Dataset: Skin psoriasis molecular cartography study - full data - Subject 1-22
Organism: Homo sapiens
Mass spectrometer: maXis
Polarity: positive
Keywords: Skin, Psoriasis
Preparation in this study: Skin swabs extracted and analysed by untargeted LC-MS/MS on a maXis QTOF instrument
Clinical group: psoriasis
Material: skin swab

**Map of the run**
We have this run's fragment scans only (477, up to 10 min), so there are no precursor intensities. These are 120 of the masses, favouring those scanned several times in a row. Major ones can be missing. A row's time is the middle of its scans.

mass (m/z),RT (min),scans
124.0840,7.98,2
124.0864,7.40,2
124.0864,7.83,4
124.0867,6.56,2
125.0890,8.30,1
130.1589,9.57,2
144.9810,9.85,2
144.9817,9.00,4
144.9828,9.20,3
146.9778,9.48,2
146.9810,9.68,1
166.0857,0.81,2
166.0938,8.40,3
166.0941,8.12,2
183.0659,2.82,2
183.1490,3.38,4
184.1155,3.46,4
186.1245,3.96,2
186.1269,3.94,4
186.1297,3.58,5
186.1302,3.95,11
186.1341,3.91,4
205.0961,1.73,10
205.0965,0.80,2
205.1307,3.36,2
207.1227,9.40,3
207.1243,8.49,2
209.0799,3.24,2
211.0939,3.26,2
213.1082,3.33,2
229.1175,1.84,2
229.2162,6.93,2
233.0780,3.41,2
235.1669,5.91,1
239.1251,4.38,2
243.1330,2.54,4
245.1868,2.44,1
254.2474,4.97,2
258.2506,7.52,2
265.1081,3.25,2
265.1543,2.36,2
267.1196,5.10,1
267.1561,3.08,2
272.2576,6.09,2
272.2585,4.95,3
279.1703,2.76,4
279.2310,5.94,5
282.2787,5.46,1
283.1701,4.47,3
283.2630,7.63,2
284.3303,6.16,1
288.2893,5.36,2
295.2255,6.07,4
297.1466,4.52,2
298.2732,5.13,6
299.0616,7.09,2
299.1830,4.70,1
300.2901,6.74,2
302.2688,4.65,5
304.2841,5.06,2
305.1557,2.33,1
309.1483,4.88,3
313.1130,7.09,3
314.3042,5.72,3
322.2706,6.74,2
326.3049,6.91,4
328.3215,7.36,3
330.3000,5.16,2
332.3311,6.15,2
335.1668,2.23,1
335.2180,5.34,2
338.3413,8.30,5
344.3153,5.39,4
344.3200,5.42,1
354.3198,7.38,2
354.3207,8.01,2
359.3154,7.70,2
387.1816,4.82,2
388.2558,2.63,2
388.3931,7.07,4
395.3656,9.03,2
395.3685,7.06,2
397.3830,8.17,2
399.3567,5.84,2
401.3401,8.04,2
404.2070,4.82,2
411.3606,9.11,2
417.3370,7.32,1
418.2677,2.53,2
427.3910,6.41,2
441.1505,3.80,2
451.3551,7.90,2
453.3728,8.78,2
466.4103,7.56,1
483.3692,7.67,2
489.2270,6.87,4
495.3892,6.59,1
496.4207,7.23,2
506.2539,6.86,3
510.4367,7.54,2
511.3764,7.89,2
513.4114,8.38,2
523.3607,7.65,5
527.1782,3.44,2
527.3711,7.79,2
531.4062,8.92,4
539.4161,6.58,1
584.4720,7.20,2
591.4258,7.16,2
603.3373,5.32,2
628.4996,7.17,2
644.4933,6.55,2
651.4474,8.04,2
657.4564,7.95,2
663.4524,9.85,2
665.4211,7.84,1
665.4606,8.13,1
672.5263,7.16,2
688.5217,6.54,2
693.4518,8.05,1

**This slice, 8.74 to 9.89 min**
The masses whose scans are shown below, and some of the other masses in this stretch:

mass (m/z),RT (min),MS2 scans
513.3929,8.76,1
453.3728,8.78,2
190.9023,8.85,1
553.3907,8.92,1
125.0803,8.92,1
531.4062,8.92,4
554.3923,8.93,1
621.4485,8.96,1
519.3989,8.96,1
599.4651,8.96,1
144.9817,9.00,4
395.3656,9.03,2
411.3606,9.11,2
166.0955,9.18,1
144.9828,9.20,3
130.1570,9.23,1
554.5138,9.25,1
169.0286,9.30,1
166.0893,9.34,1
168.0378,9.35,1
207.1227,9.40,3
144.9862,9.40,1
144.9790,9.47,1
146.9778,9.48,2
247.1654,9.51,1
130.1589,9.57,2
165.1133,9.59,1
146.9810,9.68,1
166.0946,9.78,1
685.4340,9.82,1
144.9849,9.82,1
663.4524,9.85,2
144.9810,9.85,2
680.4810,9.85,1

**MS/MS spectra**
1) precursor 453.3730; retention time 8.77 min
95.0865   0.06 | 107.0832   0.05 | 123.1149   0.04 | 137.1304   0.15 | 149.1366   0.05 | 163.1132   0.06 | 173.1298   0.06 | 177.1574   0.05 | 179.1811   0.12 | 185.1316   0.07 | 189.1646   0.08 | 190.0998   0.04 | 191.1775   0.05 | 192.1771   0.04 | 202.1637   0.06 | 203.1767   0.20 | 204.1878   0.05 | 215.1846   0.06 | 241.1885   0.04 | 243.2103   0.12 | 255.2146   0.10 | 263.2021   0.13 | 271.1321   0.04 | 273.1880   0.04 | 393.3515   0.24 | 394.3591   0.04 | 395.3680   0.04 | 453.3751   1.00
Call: The ion is C31H49O2+.

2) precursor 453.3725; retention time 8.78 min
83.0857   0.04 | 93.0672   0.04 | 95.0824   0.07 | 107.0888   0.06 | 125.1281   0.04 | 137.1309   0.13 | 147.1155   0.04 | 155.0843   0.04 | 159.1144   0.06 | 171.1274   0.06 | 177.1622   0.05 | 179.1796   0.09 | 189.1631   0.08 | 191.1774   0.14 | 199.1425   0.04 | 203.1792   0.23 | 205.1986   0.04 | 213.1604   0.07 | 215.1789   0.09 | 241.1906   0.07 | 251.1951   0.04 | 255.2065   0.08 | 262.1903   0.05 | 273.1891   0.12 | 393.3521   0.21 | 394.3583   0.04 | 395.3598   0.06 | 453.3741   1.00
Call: The ion is C31H49O2+.

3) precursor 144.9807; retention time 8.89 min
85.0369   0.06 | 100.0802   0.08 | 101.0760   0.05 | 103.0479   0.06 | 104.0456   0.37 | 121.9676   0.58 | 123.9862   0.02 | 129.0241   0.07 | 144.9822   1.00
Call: Ion formula probably C2H7ClO3P+. This scan alone may not settle the call.

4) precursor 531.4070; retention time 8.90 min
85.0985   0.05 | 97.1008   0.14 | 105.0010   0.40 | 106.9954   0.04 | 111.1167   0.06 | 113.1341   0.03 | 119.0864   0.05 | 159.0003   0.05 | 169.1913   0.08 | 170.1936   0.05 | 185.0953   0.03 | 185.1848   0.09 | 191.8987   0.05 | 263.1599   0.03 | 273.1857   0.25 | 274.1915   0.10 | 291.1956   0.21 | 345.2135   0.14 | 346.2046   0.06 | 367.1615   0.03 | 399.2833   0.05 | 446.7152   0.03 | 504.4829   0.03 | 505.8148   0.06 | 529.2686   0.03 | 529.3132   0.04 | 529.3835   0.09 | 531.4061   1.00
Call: Likely CCCCCCCCCCCCOC(=O)CCSCCC(=O)OCCCCCCC(O)CCCCC or a close isomer (C30H58O5S, [M+H]+). Likely class: Carboxylic acids and derivatives.
Peak assignments: 531.4061 precursor; 291.1956 C18H27O3+; 273.1857 C18H25O2+; 185.0953 C13H13O+; 119.0864 C9H11+; 111.1167 C8H15+; 105.0010 C3H5O2S+; 97.1008 C7H13+
Possible structures for C30H58O5S [M+H]+ (probability): CCCCCCCCCCCCOC(=O)CCSCCC(=O)OCCCCCCC(O)CCCCC (0.31); Didodecyl 3,3'-sulphinylbispropionate, CCCCCCCCCCCCOC(=O)CC[S+]([O-])CCC(=O)OCCCCCCCCCCCC (0.29); something else (0.40)

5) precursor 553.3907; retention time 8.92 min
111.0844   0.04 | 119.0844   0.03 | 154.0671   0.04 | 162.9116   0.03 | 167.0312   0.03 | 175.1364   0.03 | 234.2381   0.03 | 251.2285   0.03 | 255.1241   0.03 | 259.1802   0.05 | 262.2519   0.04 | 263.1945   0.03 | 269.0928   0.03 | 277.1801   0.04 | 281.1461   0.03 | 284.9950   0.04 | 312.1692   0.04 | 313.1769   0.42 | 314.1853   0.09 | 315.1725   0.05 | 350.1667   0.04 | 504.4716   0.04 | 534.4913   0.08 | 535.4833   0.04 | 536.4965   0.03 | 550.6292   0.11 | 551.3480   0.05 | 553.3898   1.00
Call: Elutes with scan 4, and the two masses fit one molecule, C30H58O5S, as [M+H]+ there and [M+Na]+ here. From this scan alone: [M+Na]+ of C33H54O5; a weak lead is vitamin e succinate, Cc1c(C)c2c(c(C)c1OC(=O)CCC(=O)O)CCC(C)(CCCC(C)CCCC(C)CCCC(C)C)O2 or something close to it. This scan alone may not settle the call.
Peak assignments: 553.3898 precursor; 313.1769 C18H26NaO3+; 312.1692 C18H25NaO3+•; 277.1801 C17H25O3+; 255.1241 C13H19O5+; 167.0312 C6H8NaO4+; 119.0844 C9H11+

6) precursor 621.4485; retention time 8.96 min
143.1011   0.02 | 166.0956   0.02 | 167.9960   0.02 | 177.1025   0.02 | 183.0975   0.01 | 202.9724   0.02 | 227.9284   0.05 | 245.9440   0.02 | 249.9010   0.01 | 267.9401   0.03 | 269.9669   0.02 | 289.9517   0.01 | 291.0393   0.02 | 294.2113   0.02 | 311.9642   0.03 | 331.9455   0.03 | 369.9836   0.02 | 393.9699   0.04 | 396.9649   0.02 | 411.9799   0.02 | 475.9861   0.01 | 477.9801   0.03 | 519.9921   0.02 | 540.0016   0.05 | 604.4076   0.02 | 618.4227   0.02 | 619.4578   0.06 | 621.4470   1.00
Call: Ion formula probably C38H62NaO5+. Another ion of the same compound would help confirm this.

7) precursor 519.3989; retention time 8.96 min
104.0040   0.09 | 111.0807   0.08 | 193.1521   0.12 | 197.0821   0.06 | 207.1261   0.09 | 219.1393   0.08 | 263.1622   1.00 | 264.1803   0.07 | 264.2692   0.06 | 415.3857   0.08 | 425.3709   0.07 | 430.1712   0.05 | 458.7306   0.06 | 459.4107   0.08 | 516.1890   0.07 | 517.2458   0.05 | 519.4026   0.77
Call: Ion C30H56NaO5+, likely [M+Na]+ of C30H56O5; structure open. This scan alone may not settle the call.
Peak assignments: 519.4026 precursor; 219.1393 C14H19O2+; 197.0821 C10H13O4+; 111.0807 C7H11O+

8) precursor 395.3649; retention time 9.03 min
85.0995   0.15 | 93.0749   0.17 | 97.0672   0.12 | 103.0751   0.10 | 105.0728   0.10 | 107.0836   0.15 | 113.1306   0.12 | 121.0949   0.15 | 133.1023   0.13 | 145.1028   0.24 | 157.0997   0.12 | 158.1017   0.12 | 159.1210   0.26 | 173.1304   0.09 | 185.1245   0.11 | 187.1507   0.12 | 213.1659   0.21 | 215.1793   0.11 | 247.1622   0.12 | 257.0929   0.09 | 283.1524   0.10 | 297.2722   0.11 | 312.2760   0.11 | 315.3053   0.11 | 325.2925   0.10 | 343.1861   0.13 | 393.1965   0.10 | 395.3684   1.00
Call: Low-mass fragments fit 133.1023 C10H13+.

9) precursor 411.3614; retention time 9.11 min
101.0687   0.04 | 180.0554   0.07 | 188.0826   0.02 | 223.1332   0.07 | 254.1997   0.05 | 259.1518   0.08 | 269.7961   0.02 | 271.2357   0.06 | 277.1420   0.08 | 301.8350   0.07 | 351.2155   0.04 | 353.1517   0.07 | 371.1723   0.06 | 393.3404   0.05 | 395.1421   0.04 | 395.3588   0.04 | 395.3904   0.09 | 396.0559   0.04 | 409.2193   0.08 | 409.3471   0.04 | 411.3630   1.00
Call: Ion formula probably C29H47O+. This scan alone may not settle the call.

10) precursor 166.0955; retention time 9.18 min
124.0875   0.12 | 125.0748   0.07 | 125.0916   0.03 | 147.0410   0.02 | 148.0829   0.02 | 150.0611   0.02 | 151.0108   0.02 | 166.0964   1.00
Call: Ion formula probably C6H13N3NaO+. This scan alone may not settle the call.

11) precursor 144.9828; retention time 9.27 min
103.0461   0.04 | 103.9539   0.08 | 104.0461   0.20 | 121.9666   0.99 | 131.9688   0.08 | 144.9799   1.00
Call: Reads as inorganic or metal-containing ion.

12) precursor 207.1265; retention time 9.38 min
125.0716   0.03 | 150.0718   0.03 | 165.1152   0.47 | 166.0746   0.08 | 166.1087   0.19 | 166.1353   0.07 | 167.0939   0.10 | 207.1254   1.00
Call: Mass differences fit C2H2O to 165.1152. Low-mass fragments fit 125.0716 C6H9N2O+.

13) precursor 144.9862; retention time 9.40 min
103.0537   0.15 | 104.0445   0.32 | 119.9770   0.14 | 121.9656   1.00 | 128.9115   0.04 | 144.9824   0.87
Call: Reads as inorganic or metal-containing ion. This scan alone may not settle the call.

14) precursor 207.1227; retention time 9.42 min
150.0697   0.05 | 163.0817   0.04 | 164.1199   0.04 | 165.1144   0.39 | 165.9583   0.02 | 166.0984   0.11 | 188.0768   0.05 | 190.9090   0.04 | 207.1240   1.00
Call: The ion is C10H15N4O+. This scan alone may not settle the call.

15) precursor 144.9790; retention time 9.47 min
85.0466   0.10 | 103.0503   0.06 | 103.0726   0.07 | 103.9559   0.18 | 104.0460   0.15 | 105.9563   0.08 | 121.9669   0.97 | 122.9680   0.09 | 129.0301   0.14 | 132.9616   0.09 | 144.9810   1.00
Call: Reads as inorganic or metal-containing ion.

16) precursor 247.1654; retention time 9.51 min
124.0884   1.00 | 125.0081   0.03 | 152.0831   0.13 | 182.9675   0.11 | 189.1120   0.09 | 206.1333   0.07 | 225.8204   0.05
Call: Ion formula probably C12H19N6+. This scan alone may not settle the call. Much of the strong signal is not assigned to this ion.

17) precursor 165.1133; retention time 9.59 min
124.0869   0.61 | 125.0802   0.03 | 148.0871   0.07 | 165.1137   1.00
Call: The ion is C8H13N4+. This scan alone may not settle the call.
Peak assignments: 165.1137 precursor; 148.0871 C8H10N3+; 124.0869 C6H10N3+

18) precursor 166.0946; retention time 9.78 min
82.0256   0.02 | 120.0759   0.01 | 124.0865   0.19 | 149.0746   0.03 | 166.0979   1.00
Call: Ion C8H12N3O+, likely [M+H]+ of C8H11N3O; structure open.
Peak assignments: 166.0979 precursor; 124.0865 C6H10N3+

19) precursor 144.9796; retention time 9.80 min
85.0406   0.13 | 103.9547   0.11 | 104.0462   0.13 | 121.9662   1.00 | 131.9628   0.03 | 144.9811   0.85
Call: Reads as inorganic or metal-containing ion.

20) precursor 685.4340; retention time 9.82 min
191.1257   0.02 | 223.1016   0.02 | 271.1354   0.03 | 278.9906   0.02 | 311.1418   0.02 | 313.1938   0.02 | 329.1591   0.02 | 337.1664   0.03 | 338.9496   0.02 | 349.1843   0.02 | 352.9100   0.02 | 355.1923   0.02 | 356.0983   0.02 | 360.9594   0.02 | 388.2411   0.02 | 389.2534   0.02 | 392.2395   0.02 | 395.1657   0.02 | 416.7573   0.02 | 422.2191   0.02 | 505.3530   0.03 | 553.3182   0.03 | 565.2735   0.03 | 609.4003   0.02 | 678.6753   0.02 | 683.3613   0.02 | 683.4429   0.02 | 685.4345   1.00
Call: The ion is C42H63NaO4P+. Another ion of the same compound would help confirm this.

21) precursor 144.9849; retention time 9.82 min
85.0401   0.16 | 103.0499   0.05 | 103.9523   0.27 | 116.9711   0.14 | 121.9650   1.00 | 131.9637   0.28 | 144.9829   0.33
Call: Ion formula probably C5H2N2NaS+. Much of the strong signal is not assigned to this ion.

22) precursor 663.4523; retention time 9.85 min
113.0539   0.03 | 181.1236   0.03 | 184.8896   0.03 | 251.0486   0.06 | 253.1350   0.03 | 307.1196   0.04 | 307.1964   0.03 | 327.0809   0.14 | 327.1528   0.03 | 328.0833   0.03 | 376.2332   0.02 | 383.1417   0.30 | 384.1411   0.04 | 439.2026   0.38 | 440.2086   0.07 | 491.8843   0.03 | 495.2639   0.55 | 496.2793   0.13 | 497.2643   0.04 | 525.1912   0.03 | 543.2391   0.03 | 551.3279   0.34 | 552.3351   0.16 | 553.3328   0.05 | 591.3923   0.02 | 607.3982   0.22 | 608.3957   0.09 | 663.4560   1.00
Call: [M+H]+ of Tris(2,4-di-tert-butylphenyl)phosphate (C42H63O4P); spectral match. O(c1ccc(C(C)(C)C)cc1C(C)(C)C)P(=O)(Oc1ccc(C(C)(C)C)cc1C(C)(C)C)Oc1ccc(C(C)(C)C)cc1C(C)(C)C.
Peak assignments: 663.4560 precursor; 608.3957 C38H57O4P+•; 552.3351 C34H49O4P+•; 551.3279 C34H48O4P+; 495.2639 C30H40O4P+; 439.2026 C26H32O4P+; 383.1417 C22H24O4P+

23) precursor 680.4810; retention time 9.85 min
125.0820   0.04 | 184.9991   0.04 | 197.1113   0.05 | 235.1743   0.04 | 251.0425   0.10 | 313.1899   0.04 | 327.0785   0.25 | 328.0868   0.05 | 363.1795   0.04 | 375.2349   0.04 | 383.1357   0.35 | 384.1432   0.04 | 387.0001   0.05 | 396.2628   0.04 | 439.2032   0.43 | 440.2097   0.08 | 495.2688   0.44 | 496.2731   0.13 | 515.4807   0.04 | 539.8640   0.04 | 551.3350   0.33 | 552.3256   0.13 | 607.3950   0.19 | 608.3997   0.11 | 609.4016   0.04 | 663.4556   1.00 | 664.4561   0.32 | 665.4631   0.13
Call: Comes out with scan 22, and the two masses fit one molecule, C42H63O4P, as [M+H]+ there and [M+NH4]+ here. Likely Tris(2,4-di-tert-butylphenyl)phosphate, CC(C)(C)c1ccc(OP(=O)(Oc2ccc(C(C)(C)C)cc2C(C)(C)C)Oc2ccc(C(C)(C)C)cc2C(C)(C)C)c(C(C)(C)C)c1 (C42H63O4P, [M+NH4]+). Likely class: Organic phosphoric acids and derivatives.
Peak assignments: 663.4556 C42H64O4P+; 608.3997 C38H57O4P+•; 607.3950 C38H56O4P+; 552.3256 C33H47NO4P+; 495.2688 C30H40O4P+; 439.2032 C26H32O4P+; 313.1899 C17H30O3P+; 184.9991 C7H6O4P+
Possible structures for C42H63O4P [M+NH4]+ (probability): Tris(2,4-di-tert-butylphenyl)phosphate, CC(C)(C)c1ccc(OP(=O)(Oc2ccc(C(C)(C)C)cc2C(C)(C)C)Oc2ccc(C(C)(C)C)cc2C(C)(C)C)c(C(C)(C)C)c1 (0.82); something else (0.18)

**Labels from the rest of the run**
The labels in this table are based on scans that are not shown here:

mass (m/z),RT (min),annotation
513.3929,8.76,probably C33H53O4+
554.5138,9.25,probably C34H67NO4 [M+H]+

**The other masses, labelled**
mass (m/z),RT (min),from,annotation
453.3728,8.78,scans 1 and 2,probably C31H49O2+
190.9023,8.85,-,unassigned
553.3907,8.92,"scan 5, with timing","tentatively vitamin e succinate or an isomer, C33H54O5 [M+Na]+, though it may just be [M+Na]+ of the molecule that gives 531.4062 (likely CCCCCCCCCCCCOC(=O)CCSCCC(=O)OCCCCCCC(O)CCCCC or an isomer), usually a lab contaminant"
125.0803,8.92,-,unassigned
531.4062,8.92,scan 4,"likely CCCCCCCCCCCCOC(=O)CCSCCC(=O)OCCCCCCC(O)CCCCC or an isomer, C30H58O5S [M+H]+, usually a lab contaminant"
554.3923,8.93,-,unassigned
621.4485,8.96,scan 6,tentatively C38H62NaO5+
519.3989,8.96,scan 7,probably C30H56O5 [M+Na]+
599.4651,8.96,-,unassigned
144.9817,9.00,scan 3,tentatively C2H7ClO3P+
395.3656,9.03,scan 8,unassigned
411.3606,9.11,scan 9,tentatively C29H47O+
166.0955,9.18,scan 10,tentatively C6H13N3NaO+
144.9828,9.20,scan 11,probably an inorganic or metal-containing ion
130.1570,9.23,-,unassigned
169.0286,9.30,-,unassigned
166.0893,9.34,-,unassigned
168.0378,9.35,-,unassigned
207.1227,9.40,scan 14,probably C10H15N4O+
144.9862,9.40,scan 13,probably an inorganic or metal-containing ion
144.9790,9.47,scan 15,probably an inorganic or metal-containing ion
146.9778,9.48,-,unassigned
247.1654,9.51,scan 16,tentatively C12H19N6+ (the spectrum may be mixed)
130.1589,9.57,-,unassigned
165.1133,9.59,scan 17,probably C8H13N4+
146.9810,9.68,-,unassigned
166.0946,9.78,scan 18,probably C8H11N3O [M+H]+
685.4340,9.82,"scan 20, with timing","probably [M+Na]+ of the molecule that gives 663.4524 (putatively Tris(2,4-di-tert-butylphenyl)phosphate), usually a lab contaminant"
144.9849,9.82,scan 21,tentatively C5H2N2NaS+ (the spectrum may be mixed)
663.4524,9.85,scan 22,"putatively Tris(2,4-di-tert-butylphenyl)phosphate, C42H63O4P [M+H]+, usually a lab contaminant"
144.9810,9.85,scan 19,probably an inorganic or metal-containing ion
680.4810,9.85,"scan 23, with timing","probably [M+NH4]+ of the molecule that gives 663.4524 (putatively Tris(2,4-di-tert-butylphenyl)phosphate), usually a lab contaminant"

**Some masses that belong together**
- At 9.85 min, 3 masses probably come from one molecule, putatively Tris(2,4-di-tert-butylphenyl)phosphate (C42H63O4P), usually a lab contaminant: 663.4524 [M+H]+, 685.4340 [M+Na]+ and 680.4810 [M+NH4]+.